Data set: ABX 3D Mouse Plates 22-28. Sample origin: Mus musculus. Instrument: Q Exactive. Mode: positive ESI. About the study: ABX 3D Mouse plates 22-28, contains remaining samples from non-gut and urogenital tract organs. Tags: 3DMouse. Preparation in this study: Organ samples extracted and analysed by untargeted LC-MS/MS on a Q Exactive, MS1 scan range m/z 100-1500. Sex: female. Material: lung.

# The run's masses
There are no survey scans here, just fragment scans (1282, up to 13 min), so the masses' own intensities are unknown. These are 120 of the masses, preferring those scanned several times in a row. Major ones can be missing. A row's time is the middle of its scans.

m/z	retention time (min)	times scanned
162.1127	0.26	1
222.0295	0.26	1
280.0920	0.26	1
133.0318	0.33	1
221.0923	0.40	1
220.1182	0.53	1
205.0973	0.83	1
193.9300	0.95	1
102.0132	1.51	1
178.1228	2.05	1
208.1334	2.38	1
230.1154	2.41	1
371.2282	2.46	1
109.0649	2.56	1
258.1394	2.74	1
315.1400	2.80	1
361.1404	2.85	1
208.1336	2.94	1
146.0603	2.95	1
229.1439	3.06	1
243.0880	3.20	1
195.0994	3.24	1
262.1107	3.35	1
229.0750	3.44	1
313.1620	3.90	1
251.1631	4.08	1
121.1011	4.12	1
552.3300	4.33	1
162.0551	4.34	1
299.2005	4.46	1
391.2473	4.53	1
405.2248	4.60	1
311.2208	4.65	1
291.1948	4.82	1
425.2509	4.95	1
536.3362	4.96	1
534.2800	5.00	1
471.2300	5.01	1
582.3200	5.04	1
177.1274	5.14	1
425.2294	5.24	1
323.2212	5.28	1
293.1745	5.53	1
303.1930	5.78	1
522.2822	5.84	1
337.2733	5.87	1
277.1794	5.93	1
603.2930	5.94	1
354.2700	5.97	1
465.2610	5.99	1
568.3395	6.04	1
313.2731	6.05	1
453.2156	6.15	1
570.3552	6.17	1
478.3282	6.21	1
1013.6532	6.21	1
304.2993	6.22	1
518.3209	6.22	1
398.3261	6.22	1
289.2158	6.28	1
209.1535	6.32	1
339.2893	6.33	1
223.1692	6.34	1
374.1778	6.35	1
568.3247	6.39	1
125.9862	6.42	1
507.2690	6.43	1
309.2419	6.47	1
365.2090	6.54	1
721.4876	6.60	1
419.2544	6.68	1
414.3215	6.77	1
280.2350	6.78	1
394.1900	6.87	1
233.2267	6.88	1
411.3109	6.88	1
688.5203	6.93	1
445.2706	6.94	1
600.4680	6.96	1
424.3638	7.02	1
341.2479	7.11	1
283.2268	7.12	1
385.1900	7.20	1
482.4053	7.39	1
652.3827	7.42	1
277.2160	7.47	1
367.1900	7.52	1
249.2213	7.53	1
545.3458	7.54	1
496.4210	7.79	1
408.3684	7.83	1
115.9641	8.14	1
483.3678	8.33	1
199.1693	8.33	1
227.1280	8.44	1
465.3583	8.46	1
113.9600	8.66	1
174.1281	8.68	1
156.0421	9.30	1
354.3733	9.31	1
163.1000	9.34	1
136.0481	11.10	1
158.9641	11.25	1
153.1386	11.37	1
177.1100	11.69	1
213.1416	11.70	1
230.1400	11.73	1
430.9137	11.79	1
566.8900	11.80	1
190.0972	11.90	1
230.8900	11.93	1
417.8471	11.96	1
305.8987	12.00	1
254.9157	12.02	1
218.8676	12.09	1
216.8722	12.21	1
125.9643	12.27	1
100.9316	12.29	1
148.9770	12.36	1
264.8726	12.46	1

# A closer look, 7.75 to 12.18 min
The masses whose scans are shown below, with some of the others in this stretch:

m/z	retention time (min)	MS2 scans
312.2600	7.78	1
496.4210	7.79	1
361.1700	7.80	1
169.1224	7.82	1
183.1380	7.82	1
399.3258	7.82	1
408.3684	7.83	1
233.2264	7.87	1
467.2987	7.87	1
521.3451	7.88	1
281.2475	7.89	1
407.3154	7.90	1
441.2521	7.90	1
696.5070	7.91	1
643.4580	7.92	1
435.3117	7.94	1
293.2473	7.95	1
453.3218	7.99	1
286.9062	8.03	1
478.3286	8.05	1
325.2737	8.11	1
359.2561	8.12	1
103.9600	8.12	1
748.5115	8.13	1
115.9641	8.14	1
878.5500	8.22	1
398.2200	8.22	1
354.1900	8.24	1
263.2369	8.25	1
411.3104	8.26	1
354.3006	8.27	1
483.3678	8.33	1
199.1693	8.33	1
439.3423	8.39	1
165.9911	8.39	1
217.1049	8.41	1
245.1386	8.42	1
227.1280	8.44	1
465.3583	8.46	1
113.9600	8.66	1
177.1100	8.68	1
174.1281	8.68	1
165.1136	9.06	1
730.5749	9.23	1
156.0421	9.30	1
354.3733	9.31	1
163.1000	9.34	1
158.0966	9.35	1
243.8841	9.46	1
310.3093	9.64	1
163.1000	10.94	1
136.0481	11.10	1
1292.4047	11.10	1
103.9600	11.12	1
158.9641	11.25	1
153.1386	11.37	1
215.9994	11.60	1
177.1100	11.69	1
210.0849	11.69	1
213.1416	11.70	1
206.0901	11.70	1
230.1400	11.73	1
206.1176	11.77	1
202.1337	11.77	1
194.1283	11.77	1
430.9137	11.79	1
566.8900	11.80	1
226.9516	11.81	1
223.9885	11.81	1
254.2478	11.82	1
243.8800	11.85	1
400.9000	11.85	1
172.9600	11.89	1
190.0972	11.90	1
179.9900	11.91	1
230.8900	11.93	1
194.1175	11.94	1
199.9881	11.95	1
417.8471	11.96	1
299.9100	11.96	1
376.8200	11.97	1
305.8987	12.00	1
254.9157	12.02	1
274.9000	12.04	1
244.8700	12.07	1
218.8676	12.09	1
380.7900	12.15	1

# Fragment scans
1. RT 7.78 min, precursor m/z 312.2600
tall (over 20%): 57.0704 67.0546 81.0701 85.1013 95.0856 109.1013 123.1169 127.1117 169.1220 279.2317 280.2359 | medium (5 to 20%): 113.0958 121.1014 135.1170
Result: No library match. No formula scored well. Fragments with one fitting formula: 109.1013 C8H13+, 95.0856 C7H11+, 85.1013 C6H13+, 81.0701 C6H9+, 67.0546 C5H7+, 57.0704 C4H9+.

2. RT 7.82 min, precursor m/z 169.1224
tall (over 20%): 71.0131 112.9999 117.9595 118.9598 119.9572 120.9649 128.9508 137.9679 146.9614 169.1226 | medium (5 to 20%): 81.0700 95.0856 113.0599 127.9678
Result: The ion is C10H17O2+. A better scan would help confirm this. Much of the strong signal is not assigned to this ion.

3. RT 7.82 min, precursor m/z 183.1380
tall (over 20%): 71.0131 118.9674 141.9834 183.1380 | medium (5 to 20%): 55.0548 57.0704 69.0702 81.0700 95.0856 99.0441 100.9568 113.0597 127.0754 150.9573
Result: Ion formula probably C11H19O2+. Much of the strong signal is not assigned to this ion.

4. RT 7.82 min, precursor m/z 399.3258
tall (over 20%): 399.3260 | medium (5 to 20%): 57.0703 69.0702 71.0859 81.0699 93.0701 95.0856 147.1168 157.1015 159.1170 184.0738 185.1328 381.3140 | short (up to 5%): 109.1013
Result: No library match. No formula scored well. Fragments with one fitting formula: 159.1170 C12H15+, 157.1015 C12H13+, 147.1168 C11H15+, 109.1013 C8H13+, 95.0856 C7H11+, 93.0701 C7H9+, 81.0699 C6H9+, 71.0859 C5H11+, 69.0702 C5H9+, 57.0703 C4H9+.

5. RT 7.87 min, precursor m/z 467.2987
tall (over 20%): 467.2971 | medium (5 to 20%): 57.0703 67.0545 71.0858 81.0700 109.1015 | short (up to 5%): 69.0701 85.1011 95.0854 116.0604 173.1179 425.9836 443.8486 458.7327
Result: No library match. Tentative formulas, best first: C26H43O7+, score 0.17. Fragments with one fitting formula: 173.1179 C9H17O3+, 109.1015 C8H13+, 95.0854 C7H11+, 85.1011 C6H13+, 81.0700 C6H9+, 71.0858 C5H11+, 69.0701 C5H9+, 67.0545 C5H7+, 57.0703 C4H9+.

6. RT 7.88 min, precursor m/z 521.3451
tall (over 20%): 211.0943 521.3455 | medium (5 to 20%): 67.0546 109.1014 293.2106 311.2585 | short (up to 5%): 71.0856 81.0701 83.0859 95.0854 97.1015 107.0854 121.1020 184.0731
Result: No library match. Tentative formulas, best first: C28H50NaO7+, score 0.32. Fragments with one fitting formula: 109.1014 C8H13+, 107.0854 C8H11+, 97.1015 C7H13+, 95.0854 C7H11+, 83.0859 C6H11+, 81.0701 C6H9+, 71.0856 C5H11+, 67.0546 C5H7+.

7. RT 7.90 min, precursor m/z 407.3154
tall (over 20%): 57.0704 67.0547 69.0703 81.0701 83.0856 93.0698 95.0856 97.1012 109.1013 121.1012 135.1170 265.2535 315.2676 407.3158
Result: C25H43O4+; most likely C25H42O4 as [M+H]+. No structure assigned.
Peaks:
57.0704: C4H9+
67.0547: C5H7+
69.0703: C5H9+
81.0701: C6H9+
83.0856: C6H11+
93.0698: C7H9+
95.0856: C7H11+
97.1012: C7H13+
109.1013: C8H13+
121.1012: C9H13+
135.1170: C10H15+
265.2535: C18H33O+
315.2676: C22H35O+
407.3158: precursor

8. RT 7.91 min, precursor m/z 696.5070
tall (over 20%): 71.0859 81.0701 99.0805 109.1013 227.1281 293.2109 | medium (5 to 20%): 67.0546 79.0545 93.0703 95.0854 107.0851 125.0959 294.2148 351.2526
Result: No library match. No formula scored well. Fragments with one fitting formula: 125.0959 C8H13O+, 109.1013 C8H13+, 107.0851 C8H11+, 99.0805 C6H11O+, 95.0854 C7H11+, 93.0703 C7H9+, 81.0701 C6H9+, 79.0545 C6H7+, 71.0859 C5H11+, 67.0546 C5H7+.

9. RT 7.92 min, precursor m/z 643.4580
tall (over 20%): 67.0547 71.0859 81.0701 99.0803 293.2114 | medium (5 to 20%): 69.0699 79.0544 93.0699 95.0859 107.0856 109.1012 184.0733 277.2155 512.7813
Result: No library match. Tentative formulas, best first: C39H63O7+, score 0.27. Fragments with one fitting formula: 109.1012 C8H13+, 107.0856 C8H11+, 99.0803 C6H11O+, 95.0859 C7H11+, 93.0699 C7H9+, 81.0701 C6H9+, 79.0544 C6H7+, 71.0859 C5H11+, 69.0699 C5H9+, 67.0547 C5H7+.

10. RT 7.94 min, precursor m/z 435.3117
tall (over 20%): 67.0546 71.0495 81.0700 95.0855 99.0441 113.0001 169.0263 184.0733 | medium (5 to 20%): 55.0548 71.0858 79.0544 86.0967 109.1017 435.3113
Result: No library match. No formula scored well. Fragments with one fitting formula: 109.1017 C8H13+, 99.0441 C5H7O2+, 95.0855 C7H11+, 86.0967 C5H12N+, 81.0700 C6H9+, 79.0544 C6H7+, 71.0858 C5H11+, 71.0495 C4H7O+, 67.0546 C5H7+, 55.0548 C4H7+.

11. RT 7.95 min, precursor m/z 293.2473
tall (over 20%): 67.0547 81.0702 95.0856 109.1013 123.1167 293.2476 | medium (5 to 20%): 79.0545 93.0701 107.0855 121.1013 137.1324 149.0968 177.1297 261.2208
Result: Likely the lipid FA 18:3 methyl ester (C19H32O2, [M+H]+).
Peaks:
67.0547: C5H7+
79.0545: C6H7+
81.0702: C6H9+
93.0701: C7H9+
95.0856: C7H11+
107.0855: C8H11+
109.1013: C8H13+
121.1013: C9H13+
123.1167: C9H15+
137.1324: C10H17+
149.0968: C10H13O+
261.2208: C18H29O+
293.2476: precursor

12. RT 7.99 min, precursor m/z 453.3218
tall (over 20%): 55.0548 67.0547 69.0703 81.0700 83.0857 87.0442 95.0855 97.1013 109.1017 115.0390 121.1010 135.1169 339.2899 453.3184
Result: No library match. Tentative formulas, best first: C26H45O6+, score 0.68. Assuming C26H45O6+: peaks explained: 339.2899 C21H39O3+, 135.1169 C10H15+, 121.1010 C9H13+, 115.0390 C5H7O3+, 109.1017 C8H13+, 97.1013 C7H13+, 95.0855 C7H11+, 87.0442 C4H7O2+, 83.0857 C6H11+, 81.0700 C6H9+, 69.0703 C5H9+, 67.0547 C5H7+, 55.0548 C4H7+.

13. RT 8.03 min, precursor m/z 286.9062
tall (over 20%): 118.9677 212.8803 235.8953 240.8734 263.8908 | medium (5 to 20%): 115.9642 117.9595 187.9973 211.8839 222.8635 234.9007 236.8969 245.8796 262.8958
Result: Likely inorganic or metal-containing ion.

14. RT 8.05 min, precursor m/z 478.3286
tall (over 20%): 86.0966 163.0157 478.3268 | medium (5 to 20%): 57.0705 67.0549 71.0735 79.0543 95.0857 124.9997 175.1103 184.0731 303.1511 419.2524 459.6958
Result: Likely the lipid LPC 16:0 (C24H50NO7P, [M+H-H2O]+). A better scan would help confirm this.
Peaks:
57.0705: C4H9+
67.0549: C5H7+
79.0543: C6H7+
86.0966: C5H12N+
95.0857: C7H11+
124.9997: C2H6O4P+
163.0157: C5H8O4P+
184.0731: C5H15NO4P+
478.3268: precursor

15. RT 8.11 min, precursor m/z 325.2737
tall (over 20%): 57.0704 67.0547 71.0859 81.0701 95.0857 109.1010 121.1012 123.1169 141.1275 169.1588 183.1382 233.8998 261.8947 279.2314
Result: C20H37O3+; most likely C20H36O3 as [M+H]+. No structure assigned.
Peaks:
57.0704: C4H9+
67.0547: C5H7+
71.0859: C5H11+
81.0701: C6H9+
95.0857: C7H11+
109.1010: C8H13+
121.1012: C9H13+
123.1169: C9H15+
141.1275: C9H17O+
169.1588: C11H21O+
183.1382: C11H19O2+
279.2314: C18H31O2+

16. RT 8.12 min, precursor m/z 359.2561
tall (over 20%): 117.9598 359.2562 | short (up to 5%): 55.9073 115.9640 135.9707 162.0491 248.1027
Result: The ion is C21H36NaO3+. Another ion of the same compound would help confirm this.

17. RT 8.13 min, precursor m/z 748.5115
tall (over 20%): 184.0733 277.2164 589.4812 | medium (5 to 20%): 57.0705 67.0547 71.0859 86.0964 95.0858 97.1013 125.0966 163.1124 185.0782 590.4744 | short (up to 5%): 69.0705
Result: Ion formula probably C39H75NO10P+.
Peaks:
57.0705: C4H9+
67.0547: C5H7+
69.0705: C5H9+
71.0859: C5H11+
86.0964: C5H12N+
95.0858: C7H11+
97.1013: C7H13+
125.0966: C8H13O+
163.1124: C11H15O+
184.0733: C5H15NO4P+
277.2164: C18H29O2+
589.4812: C37H65O5+

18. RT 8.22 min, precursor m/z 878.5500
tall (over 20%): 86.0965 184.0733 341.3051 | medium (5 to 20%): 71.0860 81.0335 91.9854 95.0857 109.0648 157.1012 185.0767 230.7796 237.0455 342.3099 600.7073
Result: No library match. No formula scored well. Fragments with one fitting formula: 157.1012 C12H13+, 109.0648 C7H9O+, 95.0857 C7H11+, 86.0965 C5H12N+, 81.0335 C5H5O+, 71.0860 C5H11+.

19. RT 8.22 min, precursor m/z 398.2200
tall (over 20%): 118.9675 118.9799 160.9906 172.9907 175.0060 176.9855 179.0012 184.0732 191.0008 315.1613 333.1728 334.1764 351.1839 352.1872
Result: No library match. No formula scored well.

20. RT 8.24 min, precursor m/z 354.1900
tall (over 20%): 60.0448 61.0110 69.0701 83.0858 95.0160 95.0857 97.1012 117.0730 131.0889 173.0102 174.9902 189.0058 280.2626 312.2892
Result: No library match. No formula scored well. Fragments with one fitting formula: 97.1012 C7H13+, 95.0857 C7H11+, 83.0858 C6H11+, 69.0701 C5H9+, 60.0448 C2H6NO+.

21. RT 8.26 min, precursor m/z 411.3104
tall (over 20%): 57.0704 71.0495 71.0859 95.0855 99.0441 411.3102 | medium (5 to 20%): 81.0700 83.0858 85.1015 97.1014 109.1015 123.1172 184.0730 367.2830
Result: Ion formula probably C24H43O5+.
Peaks:
57.0704: C4H9+
71.0495: C4H7O+
71.0859: C5H11+
81.0700: C6H9+
83.0858: C6H11+
85.1015: C6H13+
95.0855: C7H11+
97.1014: C7H13+
99.0441: C5H7O2+
109.1015: C8H13+
123.1172: C9H15+
411.3102: precursor

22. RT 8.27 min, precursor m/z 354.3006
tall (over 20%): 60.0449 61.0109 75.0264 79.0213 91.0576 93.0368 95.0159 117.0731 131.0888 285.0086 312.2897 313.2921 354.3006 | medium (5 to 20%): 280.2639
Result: The ion is C21H40NO3+. A better scan would help confirm this.

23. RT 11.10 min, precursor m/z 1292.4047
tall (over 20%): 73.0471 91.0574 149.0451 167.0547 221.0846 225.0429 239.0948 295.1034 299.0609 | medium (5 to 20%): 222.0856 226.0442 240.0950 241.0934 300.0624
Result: Likely siloxane background ion.

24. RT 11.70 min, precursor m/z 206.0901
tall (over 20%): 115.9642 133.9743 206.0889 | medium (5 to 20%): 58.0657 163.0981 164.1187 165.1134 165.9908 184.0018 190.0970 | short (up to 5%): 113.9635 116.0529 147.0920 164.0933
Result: Ion formula probably C8H13N3NaO2+. Another ion of the same compound would help confirm this. Much of the strong signal is not assigned to this ion.

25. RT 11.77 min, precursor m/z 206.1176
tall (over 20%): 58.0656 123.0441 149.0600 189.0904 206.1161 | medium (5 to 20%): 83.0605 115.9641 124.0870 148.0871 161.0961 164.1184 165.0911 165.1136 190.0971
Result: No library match. Tentative formulas, best first: C12H16NO2+, score 0.62. Assuming C12H16NO2+: peaks explained: 189.0904 C12H13O2+, 165.0911 C10H13O2+, 161.0961 C11H13O+, 149.0600 C9H9O2+, 123.0441 C7H7O2+, 58.0656 C3H8N+. Precursor loses NH3 to 189.0904, CH3NO to 161.0961.

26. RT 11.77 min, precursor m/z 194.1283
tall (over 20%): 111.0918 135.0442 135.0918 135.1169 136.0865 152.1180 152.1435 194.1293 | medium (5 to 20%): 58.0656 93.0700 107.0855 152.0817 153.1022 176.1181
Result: C10H16N3O+; most likely C10H15N3O as [M+H]+. No structure assigned.
Peaks:
58.0656: C3H8N+
93.0700: C7H9+
107.0855: C8H11+
111.0918: C6H11N2+
135.0918: C8H11N2+
136.0865: C7H10N3+
152.0817: C7H10N3O+
152.1180: C8H14N3+
153.1022: C8H13N2O+
176.1181: C10H14N3+
194.1293: precursor

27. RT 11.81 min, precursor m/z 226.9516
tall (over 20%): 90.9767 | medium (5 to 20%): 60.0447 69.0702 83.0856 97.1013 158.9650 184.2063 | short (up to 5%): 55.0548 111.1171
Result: Likely salt cluster ion.

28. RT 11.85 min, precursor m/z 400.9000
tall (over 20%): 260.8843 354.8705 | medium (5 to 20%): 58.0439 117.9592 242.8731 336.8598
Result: Likely inorganic or metal-containing ion.

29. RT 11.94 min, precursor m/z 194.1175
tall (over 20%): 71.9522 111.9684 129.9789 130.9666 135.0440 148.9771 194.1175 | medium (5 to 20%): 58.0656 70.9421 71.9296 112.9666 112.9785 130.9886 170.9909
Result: The ion is C11H16NO2+. Much of the strong signal is not assigned to this ion.

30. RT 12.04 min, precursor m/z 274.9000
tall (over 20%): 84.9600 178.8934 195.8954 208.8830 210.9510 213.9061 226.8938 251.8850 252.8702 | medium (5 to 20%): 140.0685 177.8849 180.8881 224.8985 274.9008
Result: Likely inorganic or metal-containing ion.

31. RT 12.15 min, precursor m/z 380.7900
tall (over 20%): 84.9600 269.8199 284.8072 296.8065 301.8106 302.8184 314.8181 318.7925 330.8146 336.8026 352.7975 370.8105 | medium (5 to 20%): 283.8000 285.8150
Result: Likely inorganic or metal-containing ion.

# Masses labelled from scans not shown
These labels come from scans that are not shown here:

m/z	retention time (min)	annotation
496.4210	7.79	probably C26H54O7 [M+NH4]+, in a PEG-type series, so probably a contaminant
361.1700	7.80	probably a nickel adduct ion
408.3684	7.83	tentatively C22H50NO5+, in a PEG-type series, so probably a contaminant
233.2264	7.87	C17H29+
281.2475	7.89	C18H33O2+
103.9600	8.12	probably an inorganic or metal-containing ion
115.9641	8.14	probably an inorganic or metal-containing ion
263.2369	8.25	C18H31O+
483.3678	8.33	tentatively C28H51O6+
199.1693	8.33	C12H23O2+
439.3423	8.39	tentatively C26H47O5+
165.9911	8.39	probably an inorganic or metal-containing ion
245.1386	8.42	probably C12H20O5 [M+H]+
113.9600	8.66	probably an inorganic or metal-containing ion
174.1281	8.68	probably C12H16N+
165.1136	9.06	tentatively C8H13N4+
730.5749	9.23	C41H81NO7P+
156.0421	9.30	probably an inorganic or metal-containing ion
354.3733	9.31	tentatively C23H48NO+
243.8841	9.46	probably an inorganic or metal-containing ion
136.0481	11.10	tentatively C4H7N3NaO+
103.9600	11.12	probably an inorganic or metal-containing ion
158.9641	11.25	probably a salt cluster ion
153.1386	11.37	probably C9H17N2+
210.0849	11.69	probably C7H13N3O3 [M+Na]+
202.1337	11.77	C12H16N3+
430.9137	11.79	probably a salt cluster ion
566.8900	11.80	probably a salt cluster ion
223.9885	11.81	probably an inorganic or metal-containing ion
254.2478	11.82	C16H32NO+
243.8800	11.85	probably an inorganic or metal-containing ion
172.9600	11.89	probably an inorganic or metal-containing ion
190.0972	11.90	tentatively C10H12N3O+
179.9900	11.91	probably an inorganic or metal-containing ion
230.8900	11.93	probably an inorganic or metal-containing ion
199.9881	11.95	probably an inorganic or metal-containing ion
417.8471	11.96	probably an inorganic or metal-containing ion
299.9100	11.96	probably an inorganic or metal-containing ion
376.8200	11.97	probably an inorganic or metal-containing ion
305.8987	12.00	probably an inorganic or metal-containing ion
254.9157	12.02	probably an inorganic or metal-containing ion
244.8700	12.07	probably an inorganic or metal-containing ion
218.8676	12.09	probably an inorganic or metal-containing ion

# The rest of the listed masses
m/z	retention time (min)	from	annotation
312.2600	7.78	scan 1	no label
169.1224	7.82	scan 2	probably C10H17O2+ (the spectrum may be mixed)
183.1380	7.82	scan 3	tentatively C11H19O2+ (the spectrum may be mixed)
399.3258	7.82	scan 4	no label
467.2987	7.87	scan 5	no label
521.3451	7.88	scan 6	no label
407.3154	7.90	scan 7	probably C25H42O4 [M+H]+
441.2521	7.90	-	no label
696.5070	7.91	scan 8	no label
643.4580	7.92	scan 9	no label
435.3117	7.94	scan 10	no label
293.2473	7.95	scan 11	likely FA 18:3 methyl ester, C19H32O2 [M+H]+
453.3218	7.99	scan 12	no label
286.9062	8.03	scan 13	probably an inorganic or metal-containing ion
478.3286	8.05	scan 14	likely LPC 16:0, C24H50NO7P [M+H-H2O]+
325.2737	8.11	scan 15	probably C20H36O3 [M+H]+
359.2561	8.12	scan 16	probably C21H36NaO3+
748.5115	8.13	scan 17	tentatively C39H75NO10P+
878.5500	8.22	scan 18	no label
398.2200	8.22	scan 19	no label
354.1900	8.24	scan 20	no label
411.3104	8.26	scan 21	tentatively C24H43O5+
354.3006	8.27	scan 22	probably C21H40NO3+
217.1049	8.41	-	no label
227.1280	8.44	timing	probably [M+H-H2O]+ of the molecule that gives 245.1386 (C12H20O5)
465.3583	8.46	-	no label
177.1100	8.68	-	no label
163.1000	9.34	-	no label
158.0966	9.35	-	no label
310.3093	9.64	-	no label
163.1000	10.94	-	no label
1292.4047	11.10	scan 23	probably a siloxane background ion
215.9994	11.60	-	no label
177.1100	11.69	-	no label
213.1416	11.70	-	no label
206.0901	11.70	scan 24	tentatively C8H13N3NaO2+ (the spectrum may be mixed)
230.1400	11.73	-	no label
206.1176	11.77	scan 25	no label
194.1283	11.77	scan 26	probably C10H15N3O [M+H]+
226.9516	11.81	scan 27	probably a salt cluster ion
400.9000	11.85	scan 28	probably an inorganic or metal-containing ion
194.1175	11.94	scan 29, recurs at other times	probably C11H16NO2+ (the spectrum may be mixed) (perhaps background, or a peak's tail)
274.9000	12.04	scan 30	probably an inorganic or metal-containing ion
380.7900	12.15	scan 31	probably an inorganic or metal-containing ion

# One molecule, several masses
- At 8.42 min, 2 masses probably come from one molecule, C12H20O5: 245.1386 [M+H]+ and 227.1280 [M+H-H2O]+.